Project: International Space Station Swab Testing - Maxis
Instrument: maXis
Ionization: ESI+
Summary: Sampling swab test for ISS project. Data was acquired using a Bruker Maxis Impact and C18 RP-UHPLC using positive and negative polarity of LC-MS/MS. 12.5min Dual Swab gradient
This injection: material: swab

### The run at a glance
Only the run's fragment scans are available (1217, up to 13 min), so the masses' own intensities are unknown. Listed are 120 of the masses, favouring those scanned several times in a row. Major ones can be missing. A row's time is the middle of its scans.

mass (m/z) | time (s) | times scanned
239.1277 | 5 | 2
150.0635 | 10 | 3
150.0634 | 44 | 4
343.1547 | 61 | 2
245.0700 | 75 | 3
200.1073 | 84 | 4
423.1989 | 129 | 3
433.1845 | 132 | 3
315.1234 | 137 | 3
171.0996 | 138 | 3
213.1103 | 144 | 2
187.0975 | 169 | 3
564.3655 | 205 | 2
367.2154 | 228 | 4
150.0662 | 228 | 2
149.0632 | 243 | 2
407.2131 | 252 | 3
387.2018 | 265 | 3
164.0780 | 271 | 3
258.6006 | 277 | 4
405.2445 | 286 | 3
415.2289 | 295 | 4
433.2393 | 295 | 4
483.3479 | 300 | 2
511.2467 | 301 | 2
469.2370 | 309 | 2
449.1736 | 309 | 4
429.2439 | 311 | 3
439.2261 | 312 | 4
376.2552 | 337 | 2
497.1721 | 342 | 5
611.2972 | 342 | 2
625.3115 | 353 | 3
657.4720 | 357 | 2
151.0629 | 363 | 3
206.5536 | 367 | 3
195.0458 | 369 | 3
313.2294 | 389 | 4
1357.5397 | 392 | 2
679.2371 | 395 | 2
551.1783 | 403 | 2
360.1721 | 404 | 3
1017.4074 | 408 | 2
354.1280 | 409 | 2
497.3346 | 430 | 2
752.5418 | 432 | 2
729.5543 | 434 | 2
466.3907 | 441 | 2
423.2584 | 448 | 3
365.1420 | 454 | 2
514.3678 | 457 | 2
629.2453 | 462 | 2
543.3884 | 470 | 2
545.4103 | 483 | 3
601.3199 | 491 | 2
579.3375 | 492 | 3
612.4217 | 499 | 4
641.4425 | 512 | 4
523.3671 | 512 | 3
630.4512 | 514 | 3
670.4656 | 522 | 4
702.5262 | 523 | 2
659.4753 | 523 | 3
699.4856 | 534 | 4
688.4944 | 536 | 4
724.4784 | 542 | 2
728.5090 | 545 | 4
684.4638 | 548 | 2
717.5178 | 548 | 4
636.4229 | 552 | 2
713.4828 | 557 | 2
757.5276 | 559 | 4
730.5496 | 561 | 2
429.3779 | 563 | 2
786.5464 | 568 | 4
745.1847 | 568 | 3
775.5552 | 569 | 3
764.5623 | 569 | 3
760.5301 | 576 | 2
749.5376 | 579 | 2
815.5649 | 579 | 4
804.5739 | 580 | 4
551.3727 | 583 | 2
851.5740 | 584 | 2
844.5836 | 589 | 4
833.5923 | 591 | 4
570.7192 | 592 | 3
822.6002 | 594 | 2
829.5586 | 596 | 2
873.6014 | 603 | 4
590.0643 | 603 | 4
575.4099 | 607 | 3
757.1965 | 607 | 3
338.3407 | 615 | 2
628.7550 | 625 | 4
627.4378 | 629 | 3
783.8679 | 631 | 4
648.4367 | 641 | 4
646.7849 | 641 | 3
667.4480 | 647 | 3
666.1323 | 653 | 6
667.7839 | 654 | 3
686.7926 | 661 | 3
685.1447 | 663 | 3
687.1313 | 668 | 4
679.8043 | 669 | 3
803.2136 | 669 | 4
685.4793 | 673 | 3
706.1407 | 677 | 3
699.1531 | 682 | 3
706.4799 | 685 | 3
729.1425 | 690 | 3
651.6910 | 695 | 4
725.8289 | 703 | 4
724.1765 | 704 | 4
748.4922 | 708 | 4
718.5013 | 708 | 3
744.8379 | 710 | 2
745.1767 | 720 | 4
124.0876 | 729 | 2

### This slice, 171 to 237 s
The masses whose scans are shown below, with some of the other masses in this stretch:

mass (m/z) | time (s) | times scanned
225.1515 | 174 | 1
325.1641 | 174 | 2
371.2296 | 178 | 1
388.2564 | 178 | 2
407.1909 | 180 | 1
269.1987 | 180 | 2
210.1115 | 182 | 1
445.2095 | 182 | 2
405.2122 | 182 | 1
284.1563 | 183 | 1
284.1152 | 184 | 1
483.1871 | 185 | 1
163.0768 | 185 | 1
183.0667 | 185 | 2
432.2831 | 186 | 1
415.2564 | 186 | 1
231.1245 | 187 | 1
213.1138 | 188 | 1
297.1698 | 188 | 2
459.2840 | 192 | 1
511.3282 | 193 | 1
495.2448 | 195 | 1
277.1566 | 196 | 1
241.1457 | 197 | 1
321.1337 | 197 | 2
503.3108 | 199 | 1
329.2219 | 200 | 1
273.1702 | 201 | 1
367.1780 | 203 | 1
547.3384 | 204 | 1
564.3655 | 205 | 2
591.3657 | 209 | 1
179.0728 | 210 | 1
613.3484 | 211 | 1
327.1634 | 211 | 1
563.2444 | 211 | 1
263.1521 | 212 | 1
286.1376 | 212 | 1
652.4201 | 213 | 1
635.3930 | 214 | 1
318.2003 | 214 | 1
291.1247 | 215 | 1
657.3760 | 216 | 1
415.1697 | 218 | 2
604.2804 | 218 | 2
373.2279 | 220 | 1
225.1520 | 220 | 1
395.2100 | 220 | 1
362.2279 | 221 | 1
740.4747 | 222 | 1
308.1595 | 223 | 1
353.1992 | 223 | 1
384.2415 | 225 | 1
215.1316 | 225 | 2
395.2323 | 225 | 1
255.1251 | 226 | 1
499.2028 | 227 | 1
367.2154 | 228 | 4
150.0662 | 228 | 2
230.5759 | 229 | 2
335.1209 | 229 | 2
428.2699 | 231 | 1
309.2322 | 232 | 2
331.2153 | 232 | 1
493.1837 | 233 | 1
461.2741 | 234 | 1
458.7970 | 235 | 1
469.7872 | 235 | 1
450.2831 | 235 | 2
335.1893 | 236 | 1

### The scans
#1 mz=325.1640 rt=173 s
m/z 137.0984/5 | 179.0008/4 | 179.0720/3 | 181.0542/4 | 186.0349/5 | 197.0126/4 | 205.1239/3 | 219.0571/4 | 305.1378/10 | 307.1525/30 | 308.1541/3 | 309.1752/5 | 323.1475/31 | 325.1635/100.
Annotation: Best ion formula, uncertain: C15H26NaO6+. The call may need more than this one scan.

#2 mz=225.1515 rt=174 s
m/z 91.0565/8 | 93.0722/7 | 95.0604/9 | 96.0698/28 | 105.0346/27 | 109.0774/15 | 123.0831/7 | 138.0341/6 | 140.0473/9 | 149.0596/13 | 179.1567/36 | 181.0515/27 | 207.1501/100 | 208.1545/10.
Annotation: Best ion formula, uncertain: C13H21O3+. A better scan would help confirm this. Much of the strong signal is not assigned to this ion.

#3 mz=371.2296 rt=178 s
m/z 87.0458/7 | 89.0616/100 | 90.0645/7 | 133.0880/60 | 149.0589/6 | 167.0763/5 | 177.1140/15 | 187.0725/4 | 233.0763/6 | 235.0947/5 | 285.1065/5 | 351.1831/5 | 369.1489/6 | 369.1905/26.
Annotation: Likely Octaethylene glycol, OCCOCCOCCOCCOCCOCCOCCOCCO (C16H34O9, [M+H]+). (p = 0.83). Class: Organooxygen compounds. A better scan would help confirm this.
Peak formulas, by exact mass: 87.0458: C4H7O2+; 89.0616: C4H9O2+ from *CCOCCO; 133.0880: C6H13O3+ from *CCOCCOCCO; 149.0589: C9H9O2+; 177.1140: C8H17O4+ from *CCOCCOCCOCCO
Ranked candidates for C16H34O9 [M+H]+: Octaethylene glycol, OCCOCCOCCOCCOCCOCCOCCOCCO, p=0.83; not listed, p=0.17

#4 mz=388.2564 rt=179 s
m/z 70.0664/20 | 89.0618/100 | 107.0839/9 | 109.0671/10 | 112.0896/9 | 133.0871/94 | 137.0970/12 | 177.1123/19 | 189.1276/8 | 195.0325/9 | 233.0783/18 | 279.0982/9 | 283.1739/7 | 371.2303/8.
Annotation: Comes out with scan 3, and the two masses fit one molecule, C16H34O9, as [M+H]+ there and [M+NH4]+ here. Likely Octaethylene glycol, OCCOCCOCCOCCOCCOCCOCCOCCO (C16H34O9, [M+NH4]+). (p = 0.82). Class: Organooxygen compounds. A better scan would help confirm this.
Peak formulas, by exact mass: 89.0618: C4H9O2+ from *CCOCCO; 133.0871: C6H13O3+ from *CCOCCOCCO; 137.0970: C9H13O+; 177.1123: C8H17O4+ from *CCOCCOCCOCCO; 189.1276: C13H17O+; 283.1739: C12H27O7+ from *OCCOCCOCCOCCOCCOCCO; 371.2303: C16H35O9+ (NH3 lost)
Ranked candidates for C16H34O9 [M+NH4]+: Octaethylene glycol, OCCOCCOCCOCCOCCOCCOCCOCCO, p=0.82; not listed, p=0.18

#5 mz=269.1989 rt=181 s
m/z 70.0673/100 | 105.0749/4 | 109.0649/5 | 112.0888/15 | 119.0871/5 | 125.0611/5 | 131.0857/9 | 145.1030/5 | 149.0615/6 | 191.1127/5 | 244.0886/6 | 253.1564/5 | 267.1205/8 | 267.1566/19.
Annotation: Small ions: 70.0673 C4H8N+. Commonly read as 70.0673 (proline immonium), though other structures fit. Tentative formulas, best first: C18H25N2+, score 0.10.

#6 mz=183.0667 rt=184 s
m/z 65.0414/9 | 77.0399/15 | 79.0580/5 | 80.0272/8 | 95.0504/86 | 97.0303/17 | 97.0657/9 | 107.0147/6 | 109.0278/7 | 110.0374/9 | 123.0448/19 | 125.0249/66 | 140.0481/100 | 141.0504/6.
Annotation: C9H10O4, [M+H]+: Syringaldehyde or an isomer (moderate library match). COc1cc(C=O)cc(OC)c1O The spectrum does not separate it from Methyl vanillate (COC(=O)c1ccc(O)c(OC)c1).
Peak formulas, by exact mass: 77.0399: C6H5+; 95.0504: C6H7O+ (C3H4O3 lost); 97.0303: C5H5O2+ (C4H6O2 lost); 123.0448: C7H7O2+ (C2H4O2 lost); 125.0249: C6H5O3+ (C3H6O lost)

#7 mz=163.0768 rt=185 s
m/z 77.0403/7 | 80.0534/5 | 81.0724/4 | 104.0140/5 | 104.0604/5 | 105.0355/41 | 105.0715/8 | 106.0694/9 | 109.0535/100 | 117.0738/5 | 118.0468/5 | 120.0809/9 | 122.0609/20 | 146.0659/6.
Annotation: Best ion formula, uncertain: C10H11O2+. May be an in-source fragment. Much of the strong signal is not assigned to this ion.

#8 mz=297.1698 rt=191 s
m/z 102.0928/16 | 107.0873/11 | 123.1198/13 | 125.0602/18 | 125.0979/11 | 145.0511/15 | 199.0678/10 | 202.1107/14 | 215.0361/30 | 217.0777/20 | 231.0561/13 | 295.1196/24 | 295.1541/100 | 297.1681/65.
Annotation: Small ions: 107.0873 C8H11+.

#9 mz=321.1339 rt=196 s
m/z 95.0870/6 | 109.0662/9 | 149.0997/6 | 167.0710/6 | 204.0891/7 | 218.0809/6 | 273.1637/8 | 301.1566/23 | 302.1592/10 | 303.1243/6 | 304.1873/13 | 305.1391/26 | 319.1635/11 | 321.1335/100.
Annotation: Mass differences fit H2O to 303.1243. Small ions: 95.0870 C7H11+.

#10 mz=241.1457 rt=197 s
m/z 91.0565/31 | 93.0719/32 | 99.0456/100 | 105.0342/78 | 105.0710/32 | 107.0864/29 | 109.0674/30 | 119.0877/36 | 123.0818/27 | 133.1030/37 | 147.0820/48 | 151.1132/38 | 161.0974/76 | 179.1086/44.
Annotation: Best ion formula, uncertain: C13H21O4+. (p = 0.70).
Peak formulas, by exact mass: 93.0719: C7H9+; 99.0456: C5H7O2+; 105.0342: C7H5O+; 105.0710: C8H9+; 107.0864: C8H11+; 119.0877: C9H11+; 123.0818: C8H11O+; 133.1030: C10H13+; 147.0820: C10H11O+; 151.1132: C10H15O+ (C3H6O3 lost); 161.0974: C11H13O+; 179.1086: C11H15O2+ (C2H6O2 lost)

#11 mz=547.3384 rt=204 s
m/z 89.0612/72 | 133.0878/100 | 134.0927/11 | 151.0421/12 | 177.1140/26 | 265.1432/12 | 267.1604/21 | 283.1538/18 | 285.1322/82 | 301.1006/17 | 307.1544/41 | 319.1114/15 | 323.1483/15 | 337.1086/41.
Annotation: Likely dodecaethylene glycol, OCCOCCOCCOCCOCCOCCOCCOCCOCCOCCOCCOCCO (C24H50O13, [M+H]+). (p = 0.75). Class: Organooxygen compounds.
Peak formulas, by exact mass: 89.0612: C4H9O2+ from *CCOCCO; 133.0878: C6H13O3+ from *CCOCCOCCO; 177.1140: C8H17O4+ from *CCOCCOCCOCCO; 265.1432: C15H21O4+; 267.1604: C15H23O4+; 283.1538: C15H23O5+; 285.1322: C14H21O6+
Ranked candidates for C24H50O13 [M+H]+: dodecaethylene glycol, OCCOCCOCCOCCOCCOCCOCCOCCOCCOCCOCCOCCO, p=0.75; not listed, p=0.25

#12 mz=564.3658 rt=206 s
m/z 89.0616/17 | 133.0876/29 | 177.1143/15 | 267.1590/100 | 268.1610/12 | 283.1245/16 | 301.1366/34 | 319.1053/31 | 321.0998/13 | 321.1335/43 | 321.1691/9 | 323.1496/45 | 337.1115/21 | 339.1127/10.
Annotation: Appears at about the same time as scan 11, and the two masses fit one molecule, C24H50O13, as [M+H]+ there and [M+NH4]+ here. So this ion is probably C24H54NO13+.
Peak formulas, by exact mass: 89.0616: C4H9O2+; 133.0876: C6H13O3+; 177.1143: C8H17O4+; 267.1590: C15H23O4+

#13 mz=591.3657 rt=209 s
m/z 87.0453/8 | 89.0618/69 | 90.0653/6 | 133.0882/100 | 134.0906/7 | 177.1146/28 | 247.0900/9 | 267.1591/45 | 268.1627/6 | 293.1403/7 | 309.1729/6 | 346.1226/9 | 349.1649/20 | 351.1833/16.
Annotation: Likely HO-PEG13-OH, OCCOCCOCCOCCOCCOCCOCCOCCOCCOCCOCCOCCOCCO (C26H54O14, [M+H]+). A better scan would help confirm this. (p = 0.71).
Peak formulas, by exact mass: 87.0453: C4H7O2+; 89.0618: C4H9O2+ from *CCOCCO; 133.0882: C6H13O3+ from *CCOCCOCCO; 177.1146: C8H17O4+ from *CCOCCOCCOCCO; 267.1591: C15H23O4+; 293.1403: C16H21O5+; 309.1729: C17H25O5+
Ranked candidates for C26H54O14 [M+H]+: HO-PEG13-OH, OCCOCCOCCOCCOCCOCCOCCOCCOCCOCCOCCOCCOCCO, p=0.71; not listed, p=0.29

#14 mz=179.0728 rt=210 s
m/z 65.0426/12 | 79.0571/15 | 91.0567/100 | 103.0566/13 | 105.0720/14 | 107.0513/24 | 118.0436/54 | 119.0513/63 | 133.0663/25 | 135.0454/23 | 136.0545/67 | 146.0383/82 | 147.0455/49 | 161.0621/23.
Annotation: C10H11O3+; most likely C10H10O3 as [M+H]+. No structure assigned. (p = 0.95).
Peak formulas, by exact mass: 105.0720: C8H9+ (C2H2O3 lost); 107.0513: C7H7O+ (C3H4O2 lost); 119.0513: C8H7O+ (C2H4O2 lost); 133.0663: C9H9O+ (CH2O2 lost); 135.0454: C8H7O2+ (C2H4O lost); 147.0455: C9H7O2+ (CH4O lost); 161.0621: C10H9O2+ (H2O lost)
Ranked candidates for C10H10O3 [M+H]+: Coniferyl aldehyde, COc1cc(C=CC=O)ccc1O, p=0.12; 3-(3-hydroxy-4-methoxyphenyl)prop-2-enal, COc1ccc(C=CC=O)cc1O, p=0.05; not listed, p=0.83

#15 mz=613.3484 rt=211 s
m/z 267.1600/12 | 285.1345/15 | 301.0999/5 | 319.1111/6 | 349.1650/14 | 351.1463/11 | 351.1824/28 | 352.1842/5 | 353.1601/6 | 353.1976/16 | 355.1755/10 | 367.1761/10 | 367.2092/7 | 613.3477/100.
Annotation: Appears at about the same time as scan 13, and the two masses fit one molecule, C26H54O14, as [M+H]+ there and [M+Na]+ here. Without that clue: Tentative formulas, best first: C32H54O9P+, score 0.10.

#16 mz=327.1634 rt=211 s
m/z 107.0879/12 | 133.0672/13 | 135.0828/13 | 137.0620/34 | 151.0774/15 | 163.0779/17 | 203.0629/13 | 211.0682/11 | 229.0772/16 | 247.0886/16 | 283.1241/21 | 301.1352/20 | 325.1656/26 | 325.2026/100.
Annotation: Unassigned.

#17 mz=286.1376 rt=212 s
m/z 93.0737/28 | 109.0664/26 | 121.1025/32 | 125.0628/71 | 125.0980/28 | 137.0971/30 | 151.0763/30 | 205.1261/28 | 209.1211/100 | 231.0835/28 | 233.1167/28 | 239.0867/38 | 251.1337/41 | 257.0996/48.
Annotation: Small ions: 121.1025 C9H13+.

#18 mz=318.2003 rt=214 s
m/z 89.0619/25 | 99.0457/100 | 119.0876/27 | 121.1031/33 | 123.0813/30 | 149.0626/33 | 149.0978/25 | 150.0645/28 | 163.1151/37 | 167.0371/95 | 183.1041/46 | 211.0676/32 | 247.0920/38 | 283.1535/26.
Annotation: Small ions: 121.1031 C9H13+, 89.0619 C4H9O2+. Commonly read as 89.0619 (polyethylene glycol unit), though other structures fit.

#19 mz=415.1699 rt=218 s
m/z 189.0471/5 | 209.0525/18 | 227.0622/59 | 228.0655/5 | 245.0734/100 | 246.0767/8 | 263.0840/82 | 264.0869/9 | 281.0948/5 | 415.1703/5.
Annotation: Tentative formulas, best first: C22H27N2O4S+, score 0.34.

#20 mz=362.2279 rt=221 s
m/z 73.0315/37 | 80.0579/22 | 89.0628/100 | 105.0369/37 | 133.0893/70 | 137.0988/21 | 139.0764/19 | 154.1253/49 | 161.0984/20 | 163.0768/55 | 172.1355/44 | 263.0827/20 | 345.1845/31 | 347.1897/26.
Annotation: No confident match or formula.

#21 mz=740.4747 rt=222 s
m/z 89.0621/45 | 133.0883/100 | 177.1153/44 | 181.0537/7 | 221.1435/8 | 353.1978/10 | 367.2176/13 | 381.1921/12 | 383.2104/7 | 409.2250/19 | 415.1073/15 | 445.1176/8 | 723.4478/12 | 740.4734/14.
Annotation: Mass differences fit NH3 to 723.4478.

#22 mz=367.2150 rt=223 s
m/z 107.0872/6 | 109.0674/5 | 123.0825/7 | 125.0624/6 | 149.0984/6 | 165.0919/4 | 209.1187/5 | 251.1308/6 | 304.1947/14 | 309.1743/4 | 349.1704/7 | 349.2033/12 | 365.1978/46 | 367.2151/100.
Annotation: Mass differences fit H2O to 349.2033. Small ions: 123.0825 C8H11O+, 107.0872 C8H11+. Tentative formulas, best first: C21H27N4O2+, score 0.11.

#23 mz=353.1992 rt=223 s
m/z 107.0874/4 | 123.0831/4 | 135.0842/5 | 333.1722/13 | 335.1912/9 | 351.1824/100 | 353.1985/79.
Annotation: Tentative formulas, best first: C16H33O6S+, score 0.33.

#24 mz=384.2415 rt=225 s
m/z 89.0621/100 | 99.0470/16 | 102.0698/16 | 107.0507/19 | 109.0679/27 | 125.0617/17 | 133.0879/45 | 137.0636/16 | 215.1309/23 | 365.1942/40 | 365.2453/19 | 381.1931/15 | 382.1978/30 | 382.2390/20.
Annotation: Small ions: 125.0617 C7H9O2+.

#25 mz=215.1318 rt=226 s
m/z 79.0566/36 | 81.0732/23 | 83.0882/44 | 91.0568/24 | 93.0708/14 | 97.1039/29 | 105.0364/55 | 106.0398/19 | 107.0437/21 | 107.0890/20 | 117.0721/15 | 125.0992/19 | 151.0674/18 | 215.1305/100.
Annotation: Mass differences fit C5H8O4 to 83.0882. Small ions: 93.0708 C7H9+.

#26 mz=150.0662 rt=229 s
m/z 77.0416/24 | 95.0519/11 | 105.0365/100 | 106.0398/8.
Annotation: C7H8N3O+; most likely C7H7N3O as [M+H]+. No structure assigned. Much of the strong signal is not assigned to this ion.

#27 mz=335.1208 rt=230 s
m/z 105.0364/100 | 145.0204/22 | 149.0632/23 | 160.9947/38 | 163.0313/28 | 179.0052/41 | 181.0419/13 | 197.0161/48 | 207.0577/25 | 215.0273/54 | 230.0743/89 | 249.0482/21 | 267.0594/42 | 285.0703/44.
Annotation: Likely metal adduct ion. (p = 0.66)

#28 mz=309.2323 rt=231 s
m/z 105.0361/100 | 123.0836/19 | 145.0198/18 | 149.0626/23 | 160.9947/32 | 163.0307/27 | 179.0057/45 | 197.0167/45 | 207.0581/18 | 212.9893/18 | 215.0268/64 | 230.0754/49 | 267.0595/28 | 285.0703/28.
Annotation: Not annotated.

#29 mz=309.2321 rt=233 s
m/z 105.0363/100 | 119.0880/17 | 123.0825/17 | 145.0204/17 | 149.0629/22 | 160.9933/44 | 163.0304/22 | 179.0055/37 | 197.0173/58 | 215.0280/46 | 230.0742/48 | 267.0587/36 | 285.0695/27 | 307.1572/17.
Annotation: Unknown.

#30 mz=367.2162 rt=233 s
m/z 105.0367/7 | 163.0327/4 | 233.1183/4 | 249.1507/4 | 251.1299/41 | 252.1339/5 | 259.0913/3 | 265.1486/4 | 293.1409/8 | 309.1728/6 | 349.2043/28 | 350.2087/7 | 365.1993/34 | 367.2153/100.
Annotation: Mass differences fit H2O to 349.2043.

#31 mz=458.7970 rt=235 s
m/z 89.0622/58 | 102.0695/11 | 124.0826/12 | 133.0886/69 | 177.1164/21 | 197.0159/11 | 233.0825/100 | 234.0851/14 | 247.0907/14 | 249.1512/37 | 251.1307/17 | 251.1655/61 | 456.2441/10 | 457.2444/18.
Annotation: No confident match or formula.

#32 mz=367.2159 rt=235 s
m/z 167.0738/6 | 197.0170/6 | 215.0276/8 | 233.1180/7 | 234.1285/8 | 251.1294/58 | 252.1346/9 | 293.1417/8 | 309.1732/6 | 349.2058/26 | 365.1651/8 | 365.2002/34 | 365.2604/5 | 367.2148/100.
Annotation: Best ion formula, uncertain: C20H31O6+. (p = 0.64).
Peak formulas, by exact mass: 233.1180: C14H17O3+; 251.1294: C14H19O4+; 293.1417: C16H21O5+ (C4H10O lost); 309.1732: C17H25O5+ (C3H6O lost); 349.2058: C20H29O5+ (H2O lost); 367.2148: C20H31O6+ precursor

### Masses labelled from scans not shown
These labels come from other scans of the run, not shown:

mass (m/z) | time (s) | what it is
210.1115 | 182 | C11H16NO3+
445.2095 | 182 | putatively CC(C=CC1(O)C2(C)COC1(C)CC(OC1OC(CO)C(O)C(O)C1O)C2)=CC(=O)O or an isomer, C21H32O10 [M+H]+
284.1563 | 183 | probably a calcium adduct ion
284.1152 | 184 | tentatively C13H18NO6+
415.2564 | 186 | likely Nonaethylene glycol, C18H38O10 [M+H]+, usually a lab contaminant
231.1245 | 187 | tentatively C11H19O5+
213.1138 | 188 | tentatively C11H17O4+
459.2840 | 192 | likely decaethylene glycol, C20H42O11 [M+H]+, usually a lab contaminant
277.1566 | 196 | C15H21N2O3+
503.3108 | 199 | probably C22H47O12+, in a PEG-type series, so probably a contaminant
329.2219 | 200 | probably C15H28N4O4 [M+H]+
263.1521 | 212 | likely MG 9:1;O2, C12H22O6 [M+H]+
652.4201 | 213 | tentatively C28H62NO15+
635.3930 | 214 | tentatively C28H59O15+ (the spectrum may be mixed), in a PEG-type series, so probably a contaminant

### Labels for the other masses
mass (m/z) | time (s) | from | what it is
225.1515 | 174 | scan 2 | tentatively C13H21O3+ (the spectrum may be mixed)
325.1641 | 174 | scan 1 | tentatively C15H26NaO6+
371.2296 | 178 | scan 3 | likely Octaethylene glycol, C16H34O9 [M+H]+, usually a lab contaminant
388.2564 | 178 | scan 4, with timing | probably [M+NH4]+ of the molecule that gives 371.2296 (likely Octaethylene glycol), usually a lab contaminant
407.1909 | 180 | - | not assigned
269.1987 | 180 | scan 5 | not assigned
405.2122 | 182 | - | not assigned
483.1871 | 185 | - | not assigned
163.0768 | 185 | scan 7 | tentatively C10H11O2+ (the spectrum may be mixed)
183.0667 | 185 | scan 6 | tentatively Syringaldehyde or an isomer, C9H10O4 [M+H]+
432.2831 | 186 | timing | probably [M+NH4]+ of the molecule that gives 415.2564 (likely Nonaethylene glycol), usually a lab contaminant
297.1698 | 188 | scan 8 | not assigned
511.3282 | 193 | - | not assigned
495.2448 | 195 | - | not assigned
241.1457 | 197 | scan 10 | tentatively C13H21O4+
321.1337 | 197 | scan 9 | not assigned
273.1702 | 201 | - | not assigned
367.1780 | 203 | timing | probably [M+K]+ of the molecule that gives 329.2219 (C15H28N4O4)
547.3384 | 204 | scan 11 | likely dodecaethylene glycol, C24H50O13 [M+H]+, usually a lab contaminant
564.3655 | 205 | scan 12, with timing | probably [M+NH4]+ of the molecule that gives 547.3384 (likely dodecaethylene glycol), usually a lab contaminant
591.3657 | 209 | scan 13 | likely HO-PEG13-OH, C26H54O14 [M+H]+, usually a lab contaminant
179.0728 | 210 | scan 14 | probably C10H10O3 [M+H]+
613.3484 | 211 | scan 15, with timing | probably [M+Na]+ of the molecule that gives 591.3657 (likely HO-PEG13-OH), usually a lab contaminant
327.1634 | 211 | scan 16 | not assigned
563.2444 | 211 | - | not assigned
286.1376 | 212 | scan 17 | not assigned
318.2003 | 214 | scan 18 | not assigned
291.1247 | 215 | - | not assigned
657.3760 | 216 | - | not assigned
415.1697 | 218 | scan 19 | not assigned
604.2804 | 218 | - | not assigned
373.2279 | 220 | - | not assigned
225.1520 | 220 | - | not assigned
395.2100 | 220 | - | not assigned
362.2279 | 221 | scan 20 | not assigned
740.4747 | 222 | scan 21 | not assigned
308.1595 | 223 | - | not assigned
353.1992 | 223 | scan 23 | not assigned
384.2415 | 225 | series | likely a PEG-type polymer or detergent, one of a series 44.026 Da apart in neutral mass
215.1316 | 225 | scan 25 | not assigned
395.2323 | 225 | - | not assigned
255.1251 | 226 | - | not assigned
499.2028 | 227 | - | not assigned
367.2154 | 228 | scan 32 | tentatively C20H31O6+
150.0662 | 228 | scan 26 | probably C7H7N3O [M+H]+ (the spectrum may be mixed)
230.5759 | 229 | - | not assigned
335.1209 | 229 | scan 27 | probably a metal adduct ion
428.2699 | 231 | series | likely a PEG-type polymer or detergent, one of a series 44.026 Da apart in neutral mass
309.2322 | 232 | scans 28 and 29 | not assigned
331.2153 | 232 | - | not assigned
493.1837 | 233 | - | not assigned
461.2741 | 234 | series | likely a PEG-type polymer or detergent, one of a series 44.026 Da apart in neutral mass
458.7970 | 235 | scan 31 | not assigned
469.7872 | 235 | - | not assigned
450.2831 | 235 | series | likely a PEG-type polymer or detergent, one of a series 44.026 Da apart in neutral mass
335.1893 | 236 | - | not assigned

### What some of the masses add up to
- At 178 s, 2 masses probably come from one molecule, likely Octaethylene glycol (C16H34O9), usually a lab contaminant: 371.2296 [M+H]+ and 388.2564 [M+NH4]+.
- At 186 s, 2 masses probably come from one molecule, likely Nonaethylene glycol (C18H38O10), usually a lab contaminant: 415.2564 [M+H]+ and 432.2831 [M+NH4]+.
- At 200 s, 2 masses probably come from one molecule, C15H28N4O4: 329.2219 [M+H]+ and 367.1780 [M+K]+.
- At 204 s, 2 masses probably come from one molecule, likely dodecaethylene glycol (C24H50O13), usually a lab contaminant: 547.3384 [M+H]+ and 564.3655 [M+NH4]+.
- At 209 s, 2 masses probably come from one molecule, likely HO-PEG13-OH (C26H54O14), usually a lab contaminant: 591.3657 [M+H]+ and 613.3484 [M+Na]+.